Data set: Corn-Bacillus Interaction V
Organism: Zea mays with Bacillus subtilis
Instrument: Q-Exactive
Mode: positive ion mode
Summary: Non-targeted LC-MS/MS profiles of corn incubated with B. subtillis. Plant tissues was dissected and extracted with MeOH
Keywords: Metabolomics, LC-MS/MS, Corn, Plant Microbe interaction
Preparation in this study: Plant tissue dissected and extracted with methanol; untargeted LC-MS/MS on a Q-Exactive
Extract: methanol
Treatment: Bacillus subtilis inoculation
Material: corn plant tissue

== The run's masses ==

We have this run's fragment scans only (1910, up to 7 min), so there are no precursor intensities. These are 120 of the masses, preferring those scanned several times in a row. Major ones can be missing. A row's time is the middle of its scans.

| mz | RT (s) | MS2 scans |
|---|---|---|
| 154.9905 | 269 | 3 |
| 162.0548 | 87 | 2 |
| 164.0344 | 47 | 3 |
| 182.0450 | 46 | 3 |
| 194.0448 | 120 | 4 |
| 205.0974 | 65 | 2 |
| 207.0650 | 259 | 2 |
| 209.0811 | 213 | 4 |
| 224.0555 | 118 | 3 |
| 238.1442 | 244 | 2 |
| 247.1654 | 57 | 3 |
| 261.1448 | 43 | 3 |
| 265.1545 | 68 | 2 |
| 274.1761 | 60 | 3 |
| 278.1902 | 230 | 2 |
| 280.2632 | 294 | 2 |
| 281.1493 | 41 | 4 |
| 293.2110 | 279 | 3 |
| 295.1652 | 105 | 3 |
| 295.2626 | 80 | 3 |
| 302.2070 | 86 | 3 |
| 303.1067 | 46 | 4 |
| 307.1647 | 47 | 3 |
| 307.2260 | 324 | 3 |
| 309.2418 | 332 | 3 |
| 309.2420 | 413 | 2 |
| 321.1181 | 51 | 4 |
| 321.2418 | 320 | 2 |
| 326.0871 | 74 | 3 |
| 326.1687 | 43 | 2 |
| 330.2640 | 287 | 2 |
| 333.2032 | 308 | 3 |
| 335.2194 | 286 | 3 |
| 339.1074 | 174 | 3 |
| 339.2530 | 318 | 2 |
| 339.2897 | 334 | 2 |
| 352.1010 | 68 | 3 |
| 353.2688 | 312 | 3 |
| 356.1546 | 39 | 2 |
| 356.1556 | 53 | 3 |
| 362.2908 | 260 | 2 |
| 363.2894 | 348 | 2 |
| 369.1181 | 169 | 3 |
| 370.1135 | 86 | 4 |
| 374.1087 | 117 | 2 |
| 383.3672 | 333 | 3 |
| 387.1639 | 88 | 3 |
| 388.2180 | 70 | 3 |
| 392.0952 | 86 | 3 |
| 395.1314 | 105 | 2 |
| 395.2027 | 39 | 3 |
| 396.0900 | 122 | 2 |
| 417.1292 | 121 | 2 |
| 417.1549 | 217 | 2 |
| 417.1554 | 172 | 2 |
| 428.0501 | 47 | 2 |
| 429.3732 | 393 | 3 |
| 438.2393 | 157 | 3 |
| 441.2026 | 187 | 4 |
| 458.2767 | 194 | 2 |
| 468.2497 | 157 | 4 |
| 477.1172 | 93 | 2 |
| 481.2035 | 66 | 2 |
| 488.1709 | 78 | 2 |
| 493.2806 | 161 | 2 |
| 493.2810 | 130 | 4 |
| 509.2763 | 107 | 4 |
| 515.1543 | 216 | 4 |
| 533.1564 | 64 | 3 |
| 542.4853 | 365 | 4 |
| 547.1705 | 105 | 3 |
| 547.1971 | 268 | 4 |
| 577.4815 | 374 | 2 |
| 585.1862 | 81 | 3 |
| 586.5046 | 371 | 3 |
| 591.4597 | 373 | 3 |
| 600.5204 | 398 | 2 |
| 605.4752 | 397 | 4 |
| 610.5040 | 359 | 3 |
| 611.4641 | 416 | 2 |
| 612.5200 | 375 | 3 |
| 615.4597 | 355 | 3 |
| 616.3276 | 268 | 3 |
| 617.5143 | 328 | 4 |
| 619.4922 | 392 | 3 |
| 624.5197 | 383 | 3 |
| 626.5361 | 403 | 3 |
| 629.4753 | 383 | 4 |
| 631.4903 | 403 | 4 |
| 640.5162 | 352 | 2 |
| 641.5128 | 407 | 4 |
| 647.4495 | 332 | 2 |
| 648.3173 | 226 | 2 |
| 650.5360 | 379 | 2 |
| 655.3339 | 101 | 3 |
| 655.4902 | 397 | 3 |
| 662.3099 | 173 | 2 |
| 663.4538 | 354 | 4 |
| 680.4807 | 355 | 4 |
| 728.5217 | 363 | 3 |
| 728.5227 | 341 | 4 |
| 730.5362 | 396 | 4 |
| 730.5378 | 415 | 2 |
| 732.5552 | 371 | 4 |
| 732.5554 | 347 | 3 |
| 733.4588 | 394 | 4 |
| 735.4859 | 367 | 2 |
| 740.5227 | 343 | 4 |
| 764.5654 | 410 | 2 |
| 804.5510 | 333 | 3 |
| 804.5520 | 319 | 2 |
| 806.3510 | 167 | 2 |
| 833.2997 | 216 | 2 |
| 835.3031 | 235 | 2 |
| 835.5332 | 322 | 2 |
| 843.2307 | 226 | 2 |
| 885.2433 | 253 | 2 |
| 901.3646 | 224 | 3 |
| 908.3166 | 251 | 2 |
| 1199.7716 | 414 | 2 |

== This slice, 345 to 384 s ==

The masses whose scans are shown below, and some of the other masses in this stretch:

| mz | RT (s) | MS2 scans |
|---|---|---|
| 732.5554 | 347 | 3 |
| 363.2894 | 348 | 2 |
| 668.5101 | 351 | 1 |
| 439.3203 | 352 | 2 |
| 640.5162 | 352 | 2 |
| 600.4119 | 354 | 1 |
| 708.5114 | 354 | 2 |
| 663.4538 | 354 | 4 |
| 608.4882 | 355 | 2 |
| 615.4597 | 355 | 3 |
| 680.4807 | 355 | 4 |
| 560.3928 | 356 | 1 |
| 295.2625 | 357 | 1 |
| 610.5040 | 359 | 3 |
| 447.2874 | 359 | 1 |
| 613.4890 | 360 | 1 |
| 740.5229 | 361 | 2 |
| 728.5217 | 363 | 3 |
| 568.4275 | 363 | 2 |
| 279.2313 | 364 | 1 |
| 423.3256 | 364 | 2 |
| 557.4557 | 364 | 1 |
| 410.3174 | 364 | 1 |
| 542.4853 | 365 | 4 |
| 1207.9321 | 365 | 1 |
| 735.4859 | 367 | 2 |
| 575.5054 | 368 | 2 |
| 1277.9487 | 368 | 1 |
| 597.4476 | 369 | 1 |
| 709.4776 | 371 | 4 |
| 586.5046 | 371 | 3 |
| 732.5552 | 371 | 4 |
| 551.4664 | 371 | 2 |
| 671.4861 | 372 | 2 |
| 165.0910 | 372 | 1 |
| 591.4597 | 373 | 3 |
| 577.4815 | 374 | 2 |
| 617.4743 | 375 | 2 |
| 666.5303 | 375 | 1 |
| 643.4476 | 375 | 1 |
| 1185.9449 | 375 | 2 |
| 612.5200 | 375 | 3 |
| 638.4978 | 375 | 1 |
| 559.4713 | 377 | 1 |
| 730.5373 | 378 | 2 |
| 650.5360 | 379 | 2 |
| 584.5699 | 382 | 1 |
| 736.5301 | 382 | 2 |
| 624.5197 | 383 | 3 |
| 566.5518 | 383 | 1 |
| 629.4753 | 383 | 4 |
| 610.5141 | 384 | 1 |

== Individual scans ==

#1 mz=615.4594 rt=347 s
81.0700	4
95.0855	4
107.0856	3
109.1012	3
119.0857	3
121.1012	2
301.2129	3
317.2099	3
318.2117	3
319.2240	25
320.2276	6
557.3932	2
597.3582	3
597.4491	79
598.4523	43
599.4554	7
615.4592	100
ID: Likely formula C36H64O6 ([M+Na]+, ion C36H64NaO6+). Confidence 0.81.
Annotated peaks: 615.4592: C36H64NaO6+ (precursor); 597.4491: C36H62NaO5+ loss of H2O; 319.2240: C18H32NaO3+; 95.0855: C7H11+; 81.0700: C6H9+

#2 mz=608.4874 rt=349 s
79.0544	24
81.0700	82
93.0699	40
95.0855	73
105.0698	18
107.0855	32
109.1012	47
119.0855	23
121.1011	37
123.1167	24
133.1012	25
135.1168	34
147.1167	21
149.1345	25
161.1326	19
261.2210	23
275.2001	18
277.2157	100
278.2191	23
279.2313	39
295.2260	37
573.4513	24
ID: Tentative composition C36H66NO6+.
Annotated peaks: 573.4513: C36H61O5+ loss of H2O + NH3; 295.2260: C18H31O3+; 279.2313: C18H31O2+; 277.2157: C18H29O2+; 275.2001: C18H27O2+; 261.2210: C18H29O+; 161.1326: C12H17+; 147.1167: C11H15+; 135.1168: C10H15+; 133.1012: C10H13+; 123.1167: C9H15+; 121.1011: C9H13+; 119.0855: C9H11+; 109.1012: C8H13+; 107.0855: C8H11+; 105.0698: C8H9+; 95.0855: C7H11+; 93.0699: C7H9+; 81.0700: C6H9+; 79.0544: C6H7+

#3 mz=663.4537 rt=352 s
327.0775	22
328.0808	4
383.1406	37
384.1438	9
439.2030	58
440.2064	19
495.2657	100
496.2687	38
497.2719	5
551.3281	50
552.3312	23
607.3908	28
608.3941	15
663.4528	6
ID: [M+H]+ of Tris(2,4-di-tert-butylphenyl)phosphate (C42H63O4P); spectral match. CC(C)(C)c1ccc(OP(=O)(Oc2ccc(C(C)(C)C)cc2C(C)(C)C)Oc2ccc(C(C)(C)C)cc2C(C)(C)C)c(C(C)(C)C)c1.
Annotated peaks: 663.4528: C42H64O4P+ (precursor); 607.3908: C38H56O4P+ loss of C4H8; 551.3281: C34H48O4P+ loss of C8H16; 495.2657: C30H40O4P+ loss of C12H24; 439.2030: C26H32O4P+; 383.1406: C22H24O4P+; 327.0775: C18H16O4P+

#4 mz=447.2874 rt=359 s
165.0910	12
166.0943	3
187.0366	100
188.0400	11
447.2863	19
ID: Likely formula C28H40O3 ([M+Na]+, ion C28H40NaO3+). Confidence 0.90.
Annotated peaks: 447.2863: C28H40NaO3+ (precursor); 187.0366: C9H8NaO3+; 165.0910: C10H13O2+

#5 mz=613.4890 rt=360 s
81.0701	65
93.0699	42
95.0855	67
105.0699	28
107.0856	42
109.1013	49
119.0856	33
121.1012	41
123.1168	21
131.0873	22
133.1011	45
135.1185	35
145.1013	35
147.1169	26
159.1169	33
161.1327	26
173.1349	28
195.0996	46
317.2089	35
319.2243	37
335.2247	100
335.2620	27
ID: Fragments with one fitting formula: 161.1327 C12H17+, 159.1169 C12H15+, 147.1169 C11H15+, 145.1013 C11H13+, 133.1011 C10H13+, 123.1168 C9H15+, 121.1012 C9H13+, 119.0856 C9H11+, 109.1013 C8H13+, 107.0856 C8H11+, 105.0699 C8H9+, 95.0855 C7H11+, 93.0699 C7H9+, 81.0701 C6H9+.

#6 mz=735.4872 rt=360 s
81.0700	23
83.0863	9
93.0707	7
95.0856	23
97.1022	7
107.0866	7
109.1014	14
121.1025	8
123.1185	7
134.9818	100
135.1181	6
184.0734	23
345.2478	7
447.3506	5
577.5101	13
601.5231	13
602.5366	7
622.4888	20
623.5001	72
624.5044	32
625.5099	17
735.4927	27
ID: Tentative composition C40H73NaO8P+. Another ion of the same compound would help confirm this. Confidence 0.83.
Annotated peaks: 735.4927: C40H73NaO8P+ (precursor); 601.5231: C39H69O4+ loss of CH4NaO4P; 134.9818: CH5NaO4P+; 109.1014: C8H13+; 107.0866: C8H11+; 97.1022: C7H13+; 95.0856: C7H11+; 93.0707: C7H9+; 83.0863: C6H11+; 81.0700: C6H9+

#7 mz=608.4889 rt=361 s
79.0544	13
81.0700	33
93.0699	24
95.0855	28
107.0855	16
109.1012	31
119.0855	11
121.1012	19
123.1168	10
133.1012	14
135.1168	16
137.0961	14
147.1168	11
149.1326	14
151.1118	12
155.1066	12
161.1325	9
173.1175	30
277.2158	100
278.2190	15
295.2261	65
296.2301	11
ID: Tentative composition C36H66NO6+.
Annotated peaks: 295.2261: C18H31O3+; 277.2158: C18H29O2+; 173.1175: C9H17O3+; 161.1325: C12H17+; 155.1066: C9H15O2+; 151.1118: C10H15O+; 149.1326: C11H17+; 147.1168: C11H15+; 137.0961: C9H13O+; 135.1168: C10H15+; 133.1012: C10H13+; 123.1168: C9H15+; 121.1012: C9H13+; 119.0855: C9H11+; 109.1012: C8H13+; 107.0855: C8H11+; 95.0855: C7H11+; 93.0699: C7H9+; 81.0700: C6H9+; 79.0544: C6H7+

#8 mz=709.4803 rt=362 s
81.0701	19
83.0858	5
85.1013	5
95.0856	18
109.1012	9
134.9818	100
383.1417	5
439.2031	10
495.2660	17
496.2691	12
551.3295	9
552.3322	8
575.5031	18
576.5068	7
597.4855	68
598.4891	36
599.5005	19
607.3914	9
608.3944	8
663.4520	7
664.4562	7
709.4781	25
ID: Likely formula C38H71O8P ([M+Na]+, ion C38H71NaO8P+). Confidence 0.90.
Annotated peaks: 709.4781: C38H71NaO8P+ (precursor); 599.5005: C37H68NaO4+ loss of CH3O4P; 134.9818: CH5NaO4P+; 109.1012: C8H13+; 95.0856: C7H11+; 85.1013: C6H13+; 83.0858: C6H11+; 81.0701: C6H9+

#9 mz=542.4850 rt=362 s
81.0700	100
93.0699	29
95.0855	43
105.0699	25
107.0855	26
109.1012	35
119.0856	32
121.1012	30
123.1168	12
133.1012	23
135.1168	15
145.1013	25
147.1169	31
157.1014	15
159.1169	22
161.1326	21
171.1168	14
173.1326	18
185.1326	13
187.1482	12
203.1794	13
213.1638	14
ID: Fragments with one fitting formula: 173.1326 C13H17+, 171.1168 C13H15+, 161.1326 C12H17+, 159.1169 C12H15+, 157.1014 C12H13+, 147.1169 C11H15+, 145.1013 C11H13+, 135.1168 C10H15+, 133.1012 C10H13+, 123.1168 C9H15+, 121.1012 C9H13+, 119.0856 C9H11+, 109.1012 C8H13+, 107.0855 C8H11+, 105.0699 C8H9+, 95.0855 C7H11+, 93.0699 C7H9+, 81.0700 C6H9+.

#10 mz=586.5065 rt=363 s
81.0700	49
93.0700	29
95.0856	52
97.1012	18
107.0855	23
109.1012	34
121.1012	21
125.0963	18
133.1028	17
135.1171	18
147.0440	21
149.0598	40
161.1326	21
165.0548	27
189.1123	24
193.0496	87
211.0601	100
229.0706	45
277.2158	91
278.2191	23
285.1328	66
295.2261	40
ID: Tentative composition C34H68NO6+. This spectrum alone may not be enough to confirm it. Confidence 0.54.
Annotated peaks: 295.2261: C18H31O3+; 277.2158: C18H29O2+; 189.1123: C9H17O4+; 165.0548: C9H9O3+; 161.1326: C12H17+; 149.0598: C9H9O2+; 147.0440: C9H7O2+; 135.1171: C10H15+; 125.0963: C8H13O+; 121.1012: C9H13+; 109.1012: C8H13+; 107.0855: C8H11+; 97.1012: C7H13+; 95.0856: C7H11+; 93.0700: C7H9+; 81.0700: C6H9+

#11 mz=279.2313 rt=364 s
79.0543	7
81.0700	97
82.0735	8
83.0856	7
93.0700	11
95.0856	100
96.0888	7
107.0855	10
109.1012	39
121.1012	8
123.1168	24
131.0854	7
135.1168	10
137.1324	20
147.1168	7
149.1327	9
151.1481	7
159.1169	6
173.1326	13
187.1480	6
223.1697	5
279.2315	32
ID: FA 18:3, C18H30O2, [M+H]+ (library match). Belongs to fatty acid.
Annotated peaks: 279.2315: C18H31O2+ (precursor); 223.1697: C14H23O2+ loss of C4H8; 151.1481: C11H19+ loss of C7H12O2; 149.1327: C11H17+ loss of C7H14O2; 147.1168: C11H15+ loss of C7H16O2; 137.1324: C10H17+ loss of C8H14O2; 135.1168: C10H15+ loss of C8H16O2; 131.0854: C10H11+; 123.1168: C9H15+ loss of C9H16O2; 121.1012: C9H13+ loss of C9H18O2; 109.1012: C8H13+ loss of C10H18O2; 107.0855: C8H11+ loss of C10H20O2; 95.0856: C7H11+ loss of C11H20O2; 93.0700: C7H9+ loss of C11H22O2; 83.0856: C6H11+ loss of C12H20O2; 81.0700: C6H9+ loss of C12H22O2; 79.0543: C6H7+

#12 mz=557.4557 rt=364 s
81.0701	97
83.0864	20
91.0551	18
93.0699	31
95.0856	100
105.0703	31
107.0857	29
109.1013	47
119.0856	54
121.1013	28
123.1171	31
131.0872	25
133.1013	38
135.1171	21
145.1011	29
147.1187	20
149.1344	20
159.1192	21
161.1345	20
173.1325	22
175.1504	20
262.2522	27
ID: Elutes with scan 11, and the two masses fit one molecule, C18H30O2, as [M+H]+ there and [2M+H]+ here. Without that clue: Fragments with one fitting formula: 173.1325 C13H17+, 145.1011 C11H13+, 135.1171 C10H15+, 133.1013 C10H13+, 123.1171 C9H15+, 121.1013 C9H13+, 119.0856 C9H11+, 109.1013 C8H13+, 107.0857 C8H11+, 105.0703 C8H9+, 95.0856 C7H11+, 93.0699 C7H9+, 91.0551 C7H7+, 83.0864 C6H11+, 81.0701 C6H9+. Commonly read as 91.0551 (benzyl or tropylium), though other structures fit.

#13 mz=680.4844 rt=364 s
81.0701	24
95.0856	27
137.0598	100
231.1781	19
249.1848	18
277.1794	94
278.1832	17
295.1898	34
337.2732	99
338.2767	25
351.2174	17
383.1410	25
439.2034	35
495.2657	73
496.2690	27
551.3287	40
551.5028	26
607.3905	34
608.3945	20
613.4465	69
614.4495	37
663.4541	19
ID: This mass peaks at the same time as that of scan 3, and together they fit one molecule, C42H63O4P, as [M+H]+ there and [M+NH4]+ here. That would make the ion C42H67NO4P+.

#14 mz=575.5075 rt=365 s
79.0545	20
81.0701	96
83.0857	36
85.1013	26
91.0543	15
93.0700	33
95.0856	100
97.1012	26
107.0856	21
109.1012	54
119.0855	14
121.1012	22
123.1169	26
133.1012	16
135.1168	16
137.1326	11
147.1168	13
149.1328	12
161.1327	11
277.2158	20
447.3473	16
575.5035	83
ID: Likely formula C37H68O5 ([M+H-H2O]+, ion C37H67O4+). Confidence 0.91.
Annotated peaks: 575.5035: C37H67O4+ (precursor); 447.3473: C28H47O4+ loss of C9H20; 277.2158: C18H29O2+; 161.1327: C12H17+; 149.1328: C11H17+; 147.1168: C11H15+; 137.1326: C10H17+; 135.1168: C10H15+; 133.1012: C10H13+; 123.1169: C9H15+; 121.1012: C9H13+; 119.0855: C9H11+; 109.1012: C8H13+; 107.0856: C8H11+; 97.1012: C7H13+; 95.0856: C7H11+; 93.0700: C7H9+; 91.0543: C7H7+; 85.1013: C6H13+; 83.0857: C6H11+; 81.0701: C6H9+; 79.0545: C6H7+

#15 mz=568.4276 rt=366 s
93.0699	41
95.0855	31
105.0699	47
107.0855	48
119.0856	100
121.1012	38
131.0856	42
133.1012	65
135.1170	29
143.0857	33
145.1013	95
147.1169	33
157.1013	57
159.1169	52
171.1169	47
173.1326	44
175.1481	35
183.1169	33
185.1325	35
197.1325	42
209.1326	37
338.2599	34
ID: Fragments with one fitting formula: 173.1326 C13H17+, 171.1169 C13H15+, 159.1169 C12H15+, 157.1013 C12H13+, 147.1169 C11H15+, 145.1013 C11H13+, 143.0857 C11H11+, 135.1170 C10H15+, 133.1012 C10H13+, 131.0856 C10H11+, 121.1012 C9H13+, 119.0856 C9H11+, 107.0855 C8H11+, 105.0699 C8H9+, 95.0855 C7H11+, 93.0699 C7H9+.

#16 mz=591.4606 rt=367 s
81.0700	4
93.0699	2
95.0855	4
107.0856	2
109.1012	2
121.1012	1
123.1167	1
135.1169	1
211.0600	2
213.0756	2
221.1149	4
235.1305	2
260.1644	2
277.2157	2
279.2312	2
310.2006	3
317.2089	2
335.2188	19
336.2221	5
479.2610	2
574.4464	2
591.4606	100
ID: Tentative composition C34H64NaO6+. Confidence 0.56.
Annotated peaks: 591.4606: C34H64NaO6+ (precursor); 335.2188: C18H32NaO4+; 317.2089: C18H30NaO3+; 235.1305: C12H20NaO3+; 221.1149: C11H18NaO3+; 213.0756: C10H13O5+; 135.1169: C10H15+; 123.1167: C9H15+; 121.1012: C9H13+; 109.1012: C8H13+; 107.0856: C8H11+; 95.0855: C7H11+; 93.0699: C7H9+; 81.0700: C6H9+

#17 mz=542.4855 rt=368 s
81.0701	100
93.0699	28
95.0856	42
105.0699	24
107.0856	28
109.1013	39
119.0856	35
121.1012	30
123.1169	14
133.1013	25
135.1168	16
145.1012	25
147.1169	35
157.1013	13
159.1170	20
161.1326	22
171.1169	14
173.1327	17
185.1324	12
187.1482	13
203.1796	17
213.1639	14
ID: Fragments with one fitting formula: 173.1327 C13H17+, 171.1169 C13H15+, 161.1326 C12H17+, 159.1170 C12H15+, 157.1013 C12H13+, 147.1169 C11H15+, 145.1012 C11H13+, 135.1168 C10H15+, 133.1013 C10H13+, 123.1169 C9H15+, 121.1012 C9H13+, 119.0856 C9H11+, 109.1013 C8H13+, 107.0856 C8H11+, 105.0699 C8H9+, 95.0856 C7H11+, 93.0699 C7H9+, 81.0701 C6H9+.

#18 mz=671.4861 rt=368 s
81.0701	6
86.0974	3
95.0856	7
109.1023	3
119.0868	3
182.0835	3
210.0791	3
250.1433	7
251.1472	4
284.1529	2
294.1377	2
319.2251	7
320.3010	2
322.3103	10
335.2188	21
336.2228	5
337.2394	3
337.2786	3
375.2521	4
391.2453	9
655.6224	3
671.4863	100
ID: Fragments with one fitting formula: 109.1023 C8H13+, 95.0856 C7H11+, 86.0974 C5H12N+, 81.0701 C6H9+.

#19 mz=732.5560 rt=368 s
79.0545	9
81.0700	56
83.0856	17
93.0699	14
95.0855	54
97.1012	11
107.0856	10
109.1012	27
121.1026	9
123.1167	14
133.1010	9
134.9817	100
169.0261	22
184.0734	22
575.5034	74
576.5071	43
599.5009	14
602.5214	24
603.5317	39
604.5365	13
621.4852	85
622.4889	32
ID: Tentative composition C40H79NO8P+. Confidence 0.76.
Annotated peaks: 621.4852: C34H70O7P+ loss of C6H9NO; 603.5317: C39H71O4+; 599.5009: C39H67O4+; 575.5034: C37H67O4+; 184.0734: C5H15NO4P+; 169.0261: C4H10O5P+; 133.1010: C10H13+; 123.1167: C9H15+; 109.1012: C8H13+; 107.0856: C8H11+; 97.1012: C7H13+; 95.0855: C7H11+; 93.0699: C7H9+; 83.0856: C6H11+; 81.0700: C6H9+; 79.0545: C6H7+

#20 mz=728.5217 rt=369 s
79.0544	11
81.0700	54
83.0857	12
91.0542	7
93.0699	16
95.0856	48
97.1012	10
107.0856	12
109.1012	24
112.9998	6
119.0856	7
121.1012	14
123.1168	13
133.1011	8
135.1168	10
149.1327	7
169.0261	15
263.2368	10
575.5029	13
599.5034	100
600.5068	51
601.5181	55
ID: Tentative composition C40H75NO8P+. Confidence 0.85.
Annotated peaks: 601.5181: C39H69O4+ loss of CH6NO4P; 599.5034: C39H67O4+; 575.5029: C37H67O4+ loss of C3H8NO4P; 263.2368: C18H31O+; 169.0261: C4H10O5P+; 149.1327: C11H17+; 135.1168: C10H15+; 133.1011: C10H13+; 123.1168: C9H15+; 121.1012: C9H13+; 119.0856: C9H11+; 112.9998: CH6O4P+; 109.1012: C8H13+; 107.0856: C8H11+; 97.1012: C7H13+; 95.0856: C7H11+; 93.0699: C7H9+; 91.0542: C7H7+; 83.0857: C6H11+; 81.0700: C6H9+; 79.0544: C6H7+

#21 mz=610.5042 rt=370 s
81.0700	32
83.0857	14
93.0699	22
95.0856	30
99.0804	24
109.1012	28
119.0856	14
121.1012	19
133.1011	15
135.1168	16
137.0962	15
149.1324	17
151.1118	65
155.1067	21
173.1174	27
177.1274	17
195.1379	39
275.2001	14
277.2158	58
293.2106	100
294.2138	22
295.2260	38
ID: This mass peaks at the same time as that of scan 1, and the two masses fit one molecule, C36H64O6, as [M+Na]+ there and [M+NH4]+ here. So this ion is probably C36H68NO6+.
Annotated peaks: 295.2260: C18H31O3+; 293.2106: C18H29O3+; 277.2158: C18H29O2+; 275.2001: C18H27O2+; 195.1379: C12H19O2+; 177.1274: C12H17O+; 173.1174: C9H17O3+; 155.1067: C9H15O2+; 151.1118: C10H15O+; 149.1324: C11H17+; 137.0962: C9H13O+; 135.1168: C10H15+; 133.1011: C10H13+; 121.1012: C9H13+; 119.0856: C9H11+; 109.1012: C8H13+; 99.0804: C6H11O+; 95.0856: C7H11+; 93.0699: C7H9+; 83.0857: C6H11+; 81.0700: C6H9+

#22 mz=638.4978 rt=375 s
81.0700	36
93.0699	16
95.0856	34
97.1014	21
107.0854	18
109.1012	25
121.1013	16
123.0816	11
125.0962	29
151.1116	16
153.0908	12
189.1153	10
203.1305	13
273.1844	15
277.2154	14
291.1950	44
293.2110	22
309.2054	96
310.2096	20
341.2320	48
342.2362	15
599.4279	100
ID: Likely formula C37H64O7 ([M+NH4]+, ion C37H68NO7+). Confidence 0.95.
Annotated peaks: 341.2320: C19H33O5+; 309.2054: C18H29O4+; 293.2110: C18H29O3+; 291.1950: C18H27O3+; 277.2154: C18H29O2+; 273.1844: C18H25O2+; 203.1305: C13H17NO+•; 153.0908: C9H13O2+; 151.1116: C10H15O+; 125.0962: C8H13O+; 123.0816: C8H11O+; 121.1013: C9H13+; 109.1012: C8H13+; 107.0854: C8H11+; 97.1014: C7H13+; 95.0856: C7H11+; 93.0699: C7H9+; 81.0700: C6H9+

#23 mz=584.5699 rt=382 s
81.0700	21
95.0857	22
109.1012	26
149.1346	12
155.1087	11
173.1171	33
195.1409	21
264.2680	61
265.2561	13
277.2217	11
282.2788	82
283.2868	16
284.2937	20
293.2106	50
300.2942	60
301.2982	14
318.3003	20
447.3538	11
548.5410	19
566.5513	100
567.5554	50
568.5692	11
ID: Fragments with one fitting formula: 109.1012 C8H13+, 95.0857 C7H11+, 81.0700 C6H9+.

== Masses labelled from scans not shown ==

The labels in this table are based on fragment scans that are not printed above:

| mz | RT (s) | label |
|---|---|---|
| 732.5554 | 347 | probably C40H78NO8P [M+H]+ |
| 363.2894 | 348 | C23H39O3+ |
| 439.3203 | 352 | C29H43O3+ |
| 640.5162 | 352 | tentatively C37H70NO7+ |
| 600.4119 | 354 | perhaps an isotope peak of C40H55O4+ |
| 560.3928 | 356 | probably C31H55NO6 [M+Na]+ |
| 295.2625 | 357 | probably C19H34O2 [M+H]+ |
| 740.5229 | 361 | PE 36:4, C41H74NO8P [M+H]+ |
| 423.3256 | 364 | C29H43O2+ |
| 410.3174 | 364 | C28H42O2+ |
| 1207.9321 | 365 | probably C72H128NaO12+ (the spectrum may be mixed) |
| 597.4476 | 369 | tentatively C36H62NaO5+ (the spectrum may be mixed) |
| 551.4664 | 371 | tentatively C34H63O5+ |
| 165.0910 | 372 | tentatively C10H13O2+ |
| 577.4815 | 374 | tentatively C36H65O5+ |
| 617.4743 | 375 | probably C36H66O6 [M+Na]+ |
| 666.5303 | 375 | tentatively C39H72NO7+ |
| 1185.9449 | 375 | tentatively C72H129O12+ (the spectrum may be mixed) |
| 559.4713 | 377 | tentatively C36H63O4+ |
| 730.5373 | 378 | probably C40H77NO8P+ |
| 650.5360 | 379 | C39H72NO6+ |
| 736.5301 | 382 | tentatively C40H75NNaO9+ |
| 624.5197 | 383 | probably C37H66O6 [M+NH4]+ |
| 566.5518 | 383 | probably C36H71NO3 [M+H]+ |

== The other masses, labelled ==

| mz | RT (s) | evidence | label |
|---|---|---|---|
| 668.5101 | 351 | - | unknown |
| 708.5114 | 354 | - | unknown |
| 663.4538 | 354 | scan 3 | putatively Tris(2,4-di-tert-butylphenyl)phosphate, C42H63O4P [M+H]+, usually a lab contaminant |
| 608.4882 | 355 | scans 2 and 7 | tentatively C36H66NO6+ |
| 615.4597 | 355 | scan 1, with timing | probably [M+Na]+ of the molecule that gives 610.5040 (C36H64O6) |
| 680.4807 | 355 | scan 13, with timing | probably [M+NH4]+ of the molecule that gives 663.4538 (putatively Tris(2,4-di-tert-butylphenyl)phosphate), usually a lab contaminant |
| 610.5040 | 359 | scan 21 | probably C36H64O6 [M+NH4]+ |
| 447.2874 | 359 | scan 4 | probably C28H40O3 [M+Na]+ |
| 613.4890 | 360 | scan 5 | unknown |
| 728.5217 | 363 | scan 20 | tentatively C40H75NO8P+ |
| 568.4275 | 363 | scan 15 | unknown |
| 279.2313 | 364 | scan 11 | putatively FA 18:3, C18H30O2 [M+H]+ |
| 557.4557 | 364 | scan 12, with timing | probably [2M+H]+ of the molecule that gives 279.2313 (putatively FA 18:3) |
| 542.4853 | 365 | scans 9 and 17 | unknown |
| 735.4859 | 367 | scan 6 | tentatively C40H73NaO8P+ |
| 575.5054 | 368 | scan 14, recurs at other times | probably C37H68O5 [M+H-H2O]+ (perhaps background, or a peak's tail) |
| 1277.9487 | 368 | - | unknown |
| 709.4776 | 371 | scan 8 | probably C38H71O8P [M+Na]+ |
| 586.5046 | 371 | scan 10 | tentatively C34H68NO6+ |
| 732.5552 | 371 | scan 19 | tentatively C40H79NO8P+ |
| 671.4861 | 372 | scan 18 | unknown |
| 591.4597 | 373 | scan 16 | tentatively C34H64NaO6+ |
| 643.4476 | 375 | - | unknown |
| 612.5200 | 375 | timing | probably [M+NH4]+ of the molecule that gives 617.4743 (C36H66O6) |
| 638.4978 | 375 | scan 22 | probably C37H64O7 [M+NH4]+ |
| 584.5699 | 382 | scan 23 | unknown |
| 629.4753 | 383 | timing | probably [M+Na]+ of the molecule that gives 624.5197 (C37H66O6) |
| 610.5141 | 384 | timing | probably [M+2Na-H]+ of the molecule that gives 566.5518 (C36H71NO3) |

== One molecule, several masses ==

- At 354 s, 2 masses probably come from one molecule, putatively Tris(2,4-di-tert-butylphenyl)phosphate (C42H63O4P), usually a lab contaminant: 663.4538 [M+H]+ and 680.4807 [M+NH4]+.
- At 359 s, 2 masses probably come from one molecule, C36H64O6: 610.5040 [M+NH4]+ and 615.4597 [M+Na]+.
- At 364 s, 2 masses probably come from one molecule, putatively FA 18:3 (C18H30O2): 279.2313 [M+H]+ and 557.4557 [2M+H]+.
- At 375 s, 2 masses probably come from one molecule, C36H66O6: 617.4743 [M+Na]+ and 612.5200 [M+NH4]+.
- At 383 s, 2 masses probably come from one molecule, C37H66O6: 624.5197 [M+NH4]+ and 629.4753 [M+Na]+.
- At 383 s, 2 masses probably come from one molecule, C36H71NO3: 566.5518 [M+H]+ and 610.5141 [M+2Na-H]+.